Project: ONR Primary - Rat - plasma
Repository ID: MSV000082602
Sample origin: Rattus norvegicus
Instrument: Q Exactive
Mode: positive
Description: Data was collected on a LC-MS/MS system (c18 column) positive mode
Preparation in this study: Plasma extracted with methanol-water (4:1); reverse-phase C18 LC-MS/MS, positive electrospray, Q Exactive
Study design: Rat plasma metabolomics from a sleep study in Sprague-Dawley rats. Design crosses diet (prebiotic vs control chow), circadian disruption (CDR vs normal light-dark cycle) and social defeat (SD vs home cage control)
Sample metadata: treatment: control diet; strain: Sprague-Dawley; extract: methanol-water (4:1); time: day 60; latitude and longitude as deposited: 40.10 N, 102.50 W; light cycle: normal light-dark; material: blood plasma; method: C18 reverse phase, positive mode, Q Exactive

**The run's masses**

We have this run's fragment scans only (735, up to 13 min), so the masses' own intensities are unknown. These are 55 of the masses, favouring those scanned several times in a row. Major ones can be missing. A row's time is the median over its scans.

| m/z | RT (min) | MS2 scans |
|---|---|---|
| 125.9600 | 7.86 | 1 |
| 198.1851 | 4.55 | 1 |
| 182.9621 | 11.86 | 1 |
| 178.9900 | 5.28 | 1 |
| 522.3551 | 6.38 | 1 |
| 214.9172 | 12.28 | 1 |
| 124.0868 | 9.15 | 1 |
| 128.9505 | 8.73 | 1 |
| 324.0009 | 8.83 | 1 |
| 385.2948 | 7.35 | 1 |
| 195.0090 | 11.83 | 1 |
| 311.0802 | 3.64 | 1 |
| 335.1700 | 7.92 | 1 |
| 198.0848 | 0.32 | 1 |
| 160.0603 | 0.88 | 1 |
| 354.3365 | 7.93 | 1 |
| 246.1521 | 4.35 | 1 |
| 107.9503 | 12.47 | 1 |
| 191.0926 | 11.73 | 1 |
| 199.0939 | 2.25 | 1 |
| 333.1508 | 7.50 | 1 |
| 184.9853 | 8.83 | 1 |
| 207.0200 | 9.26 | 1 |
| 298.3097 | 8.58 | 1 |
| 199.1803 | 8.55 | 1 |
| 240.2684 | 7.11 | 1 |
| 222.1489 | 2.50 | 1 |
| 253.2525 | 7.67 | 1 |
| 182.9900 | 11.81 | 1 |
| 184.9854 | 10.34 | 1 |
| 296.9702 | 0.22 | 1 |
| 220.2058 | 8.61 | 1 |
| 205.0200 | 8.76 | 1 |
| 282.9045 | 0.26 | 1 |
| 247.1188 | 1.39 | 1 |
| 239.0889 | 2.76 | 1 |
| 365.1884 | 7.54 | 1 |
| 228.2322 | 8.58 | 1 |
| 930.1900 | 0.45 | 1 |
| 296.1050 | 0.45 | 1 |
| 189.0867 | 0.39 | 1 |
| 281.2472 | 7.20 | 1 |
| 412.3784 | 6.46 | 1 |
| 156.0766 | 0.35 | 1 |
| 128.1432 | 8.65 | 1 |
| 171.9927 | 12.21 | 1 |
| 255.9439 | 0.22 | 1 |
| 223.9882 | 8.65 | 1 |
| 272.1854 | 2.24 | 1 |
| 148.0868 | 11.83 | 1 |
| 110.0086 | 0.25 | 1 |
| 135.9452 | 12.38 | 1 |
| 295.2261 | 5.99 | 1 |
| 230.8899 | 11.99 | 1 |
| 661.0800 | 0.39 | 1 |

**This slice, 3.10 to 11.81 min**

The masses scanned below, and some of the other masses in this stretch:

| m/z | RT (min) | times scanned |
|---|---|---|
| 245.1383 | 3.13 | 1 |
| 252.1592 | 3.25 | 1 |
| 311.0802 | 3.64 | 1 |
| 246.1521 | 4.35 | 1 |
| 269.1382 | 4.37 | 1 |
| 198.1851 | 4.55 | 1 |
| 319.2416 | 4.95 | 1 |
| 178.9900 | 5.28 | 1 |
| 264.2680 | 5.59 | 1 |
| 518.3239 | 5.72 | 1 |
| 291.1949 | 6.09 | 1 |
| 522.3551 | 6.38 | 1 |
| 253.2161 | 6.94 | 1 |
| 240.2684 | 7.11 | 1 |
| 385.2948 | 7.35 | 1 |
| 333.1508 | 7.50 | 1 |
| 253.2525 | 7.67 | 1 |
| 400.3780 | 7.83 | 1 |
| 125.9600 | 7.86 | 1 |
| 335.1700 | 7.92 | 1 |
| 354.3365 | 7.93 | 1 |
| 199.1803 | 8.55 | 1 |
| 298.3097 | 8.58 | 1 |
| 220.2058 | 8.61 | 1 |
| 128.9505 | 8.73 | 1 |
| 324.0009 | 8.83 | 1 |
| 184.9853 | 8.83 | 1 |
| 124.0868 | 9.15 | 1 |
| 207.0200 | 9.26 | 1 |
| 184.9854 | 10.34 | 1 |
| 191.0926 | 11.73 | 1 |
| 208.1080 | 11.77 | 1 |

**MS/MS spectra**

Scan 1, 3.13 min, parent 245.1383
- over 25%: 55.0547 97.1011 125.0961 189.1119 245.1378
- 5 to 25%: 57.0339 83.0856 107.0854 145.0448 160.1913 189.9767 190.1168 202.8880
Composition C12H21O5+; not identified further.
Peak formulas, by exact mass: 55.0547 C4H7+ | 57.0339 C3H5O+ | 83.0856 C6H11+ | 97.1011 C7H13+ | 107.0854 C8H11+ | 125.0961 C8H13O+ | 189.1119 C9H17O4+ (C3H4O lost) | 245.1378 C12H21O5+ precursor

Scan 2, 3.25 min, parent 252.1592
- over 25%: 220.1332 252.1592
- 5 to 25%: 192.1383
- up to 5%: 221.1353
C14H22NO3+; most likely C14H21NO3 as [M+H]+. No structure assigned.
Candidates for C14H21NO3 [M+H]+, with the chance of each: 10% COC(=O)CCCCCCCc1ccc(O)cn1 (in silico) | 90% something else
Peak formulas, by exact mass: 192.1383 C12H18NO+ (C2H4O2 lost) | 220.1332 C13H18NO2+ (CH4O lost) | 252.1592 C14H22NO3+ precursor

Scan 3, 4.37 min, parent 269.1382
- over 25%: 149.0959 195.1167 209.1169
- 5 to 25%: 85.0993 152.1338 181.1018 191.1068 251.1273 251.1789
C14H21O5+; most likely C14H20O5 as [M+H]+. No structure assigned.
Candidates for C14H20O5 [M+H]+, with the chance of each: 45% 3,4-dimethyl-5-carboxyethyl-2-furanpentanoic acid, Cc1c(CCCCC(=O)O)oc(CCC(=O)O)c1C | 21% CCCCCc1oc(CCC(=O)O)c(C(=O)O)c1C | 4% 2-[3-(carboxymethyl)-5-hydroxy-1-adamantyl]acetic acid, O=C(O)CC12CC3CC(O)(C1)CC(CC(=O)O)(C3)C2 | 3% CC1CCC2CC(=O)OC3OC4(C)CCC1C23OO4 | 27% something else
Peak formulas, by exact mass: 149.0959 C10H13O+ | 191.1068 C12H15O2+ (C2H6O3 lost) | 209.1169 C12H17O3+ (C2H4O2 lost) | 251.1273 C14H19O4+ (H2O lost)

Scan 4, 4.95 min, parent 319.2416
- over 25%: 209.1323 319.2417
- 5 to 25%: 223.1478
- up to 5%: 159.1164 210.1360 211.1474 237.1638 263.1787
Ion formula probably C24H31+.
Peak formulas, by exact mass: 209.1323 C16H17+ | 211.1474 C16H19+ | 223.1478 C17H19+ (C7H12 lost) | 263.1787 C20H23+ (C4H8 lost) | 319.2417 C24H31+ precursor

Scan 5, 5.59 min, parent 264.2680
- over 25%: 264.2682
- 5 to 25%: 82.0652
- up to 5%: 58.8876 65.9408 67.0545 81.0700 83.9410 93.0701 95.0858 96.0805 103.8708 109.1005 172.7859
Composition C18H34N+; not identified further.
Peak formulas, by exact mass: 67.0545 C5H7+ | 81.0700 C6H9+ | 82.0652 C5H8N+ | 93.0701 C7H9+ | 95.0858 C7H11+ | 96.0805 C6H10N+ | 109.1005 C8H13+ | 264.2682 C18H34N+ precursor

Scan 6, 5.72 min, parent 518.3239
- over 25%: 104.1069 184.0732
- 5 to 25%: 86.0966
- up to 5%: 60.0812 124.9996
LPC 18:3, C26H48NO7P, [M+H]+; lysophosphatidylcholine by its class-specific fragments.
Peak formulas, by exact mass: 60.0812 C3H10N+ | 86.0966 C5H12N+ | 104.1069 C5H14NO+ | 184.0732 C5H15NO4P+

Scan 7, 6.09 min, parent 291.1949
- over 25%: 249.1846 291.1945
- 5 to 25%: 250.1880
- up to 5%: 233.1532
Composition C18H27O3+; not identified further.
Peak formulas, by exact mass: 233.1532 C15H21O2+ (C3H6O lost) | 249.1846 C16H25O2+ (C2H2O lost) | 291.1945 C18H27O3+ precursor

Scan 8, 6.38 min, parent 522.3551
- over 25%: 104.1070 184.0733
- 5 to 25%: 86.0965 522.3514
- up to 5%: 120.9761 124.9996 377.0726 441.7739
Level 3: LPC 18:1 | C26H52NO7P | [M+H]+. The chain is known only by its carbons and double bonds.
Peak formulas, by exact mass: 86.0965 C5H12N+ | 104.1070 C5H14NO+ | 124.9996 C2H6O4P+ | 184.0733 C5H15NO4P+ | 522.3514 C26H53NO7P+ precursor

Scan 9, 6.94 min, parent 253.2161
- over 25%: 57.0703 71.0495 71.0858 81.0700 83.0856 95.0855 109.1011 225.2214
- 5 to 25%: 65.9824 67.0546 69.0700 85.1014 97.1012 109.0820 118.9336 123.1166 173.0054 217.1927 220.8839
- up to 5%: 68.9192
Composition C16H29O2+; not identified further. Class: Fatty Acyls.
Peak formulas, by exact mass: 57.0703 C4H9+ | 67.0546 C5H7+ | 69.0700 C5H9+ | 71.0495 C4H7O+ | 71.0858 C5H11+ | 81.0700 C6H9+ | 83.0856 C6H11+ | 85.1014 C6H13+ | 95.0855 C7H11+ | 97.1012 C7H13+ | 109.1011 C8H13+ | 123.1166 C9H15+ | 225.2214 C15H29O+ (CO lost)

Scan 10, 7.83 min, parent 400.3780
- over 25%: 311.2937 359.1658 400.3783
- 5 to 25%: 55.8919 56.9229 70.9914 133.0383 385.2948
Composition C24H50NO3+; not identified further.
Peak formulas, by exact mass: 311.2937 C20H39O2+ (C4H11NO lost) | 400.3783 C24H50NO3+ precursor

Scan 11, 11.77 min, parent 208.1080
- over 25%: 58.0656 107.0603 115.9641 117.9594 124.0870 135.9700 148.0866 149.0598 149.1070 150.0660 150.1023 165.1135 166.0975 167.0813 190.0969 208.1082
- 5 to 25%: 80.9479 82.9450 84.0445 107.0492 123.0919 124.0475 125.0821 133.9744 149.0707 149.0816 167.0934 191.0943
Ion formula probably C10H14N3O2+.
Candidates for C10H13N3O2 [M+H]+, with the chance of each: 10% N-(3-acetamido-5-aminophenyl)acetamide, CC(=O)Nc1cc(N)cc(NC(C)=O)c1 | 5% N-(3-acetamido-4-aminophenyl)acetamide, CC(=O)Nc1ccc(N)c(NC(C)=O)c1 | 3% N-(4-acetamido-3-aminophenyl)acetamide, CC(=O)Nc1ccc(NC(C)=O)c(N)c1 | 82% something else
Peak formulas, by exact mass: 58.0656 C3H8N+ | 84.0445 C4H6NO+ | 107.0492 C7H7O+ | 107.0603 C6H7N2+ | 123.0919 C7H11N2+ (C3H3NO2 lost) | 124.0870 C6H10N3+ (C4H4O2 lost) | 148.0866 C8H10N3+ (C2H4O2 lost) | 149.0598 C9H9O2+ (CH5N3 lost) | 149.0707 C8H9N2O+ (C2H5NO lost) | 149.1070 C9H13N2+ (CHNO2 lost) | 150.0660 C7H8N3O+ (C3H6O lost) | 150.1023 C8H12N3+ (C2H2O2 lost) | 166.0975 C8H12N3O+ (C2H2O lost) | 167.0813 C8H11N2O2+ (C2H3N lost) | 167.0934 C9H13NO2+• | 190.0969 C10H12N3O+ (H2O lost) | 208.1082 C10H14N3O2+ precursor

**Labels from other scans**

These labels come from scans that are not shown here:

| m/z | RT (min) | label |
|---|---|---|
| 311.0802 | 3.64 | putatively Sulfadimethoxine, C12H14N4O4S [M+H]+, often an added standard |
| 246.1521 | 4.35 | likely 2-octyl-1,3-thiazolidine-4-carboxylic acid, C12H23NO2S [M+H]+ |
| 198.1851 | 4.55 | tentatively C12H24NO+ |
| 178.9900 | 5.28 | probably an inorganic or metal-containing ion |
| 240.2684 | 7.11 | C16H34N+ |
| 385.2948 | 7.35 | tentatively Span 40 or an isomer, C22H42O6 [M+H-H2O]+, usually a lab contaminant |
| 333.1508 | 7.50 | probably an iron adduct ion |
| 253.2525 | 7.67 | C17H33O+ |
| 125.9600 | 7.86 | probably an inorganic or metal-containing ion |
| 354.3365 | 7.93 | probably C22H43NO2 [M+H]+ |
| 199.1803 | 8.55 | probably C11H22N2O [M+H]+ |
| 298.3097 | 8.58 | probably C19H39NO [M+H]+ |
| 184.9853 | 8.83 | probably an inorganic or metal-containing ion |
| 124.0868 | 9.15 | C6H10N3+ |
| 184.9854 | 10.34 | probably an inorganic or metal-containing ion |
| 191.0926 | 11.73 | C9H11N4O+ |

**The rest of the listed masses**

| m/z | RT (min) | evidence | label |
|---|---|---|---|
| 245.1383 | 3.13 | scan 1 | C12H21O5+ |
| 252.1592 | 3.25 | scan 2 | probably C14H21NO3 [M+H]+ |
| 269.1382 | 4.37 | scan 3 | probably C14H20O5 [M+H]+ |
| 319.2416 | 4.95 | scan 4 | tentatively C24H31+ |
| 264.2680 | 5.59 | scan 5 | C18H34N+ |
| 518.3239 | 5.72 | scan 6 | LPC 18:3, C26H48NO7P [M+H]+ |
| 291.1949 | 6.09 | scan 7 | C18H27O3+ |
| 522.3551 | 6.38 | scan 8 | LPC 18:1, C26H52NO7P [M+H]+ |
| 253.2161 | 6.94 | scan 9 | C16H29O2+ |
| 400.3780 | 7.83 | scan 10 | C24H50NO3+ |
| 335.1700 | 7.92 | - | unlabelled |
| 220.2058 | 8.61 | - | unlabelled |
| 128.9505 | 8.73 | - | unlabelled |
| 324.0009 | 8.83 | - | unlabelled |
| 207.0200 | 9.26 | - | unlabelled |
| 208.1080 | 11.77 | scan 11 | tentatively C10H14N3O2+ |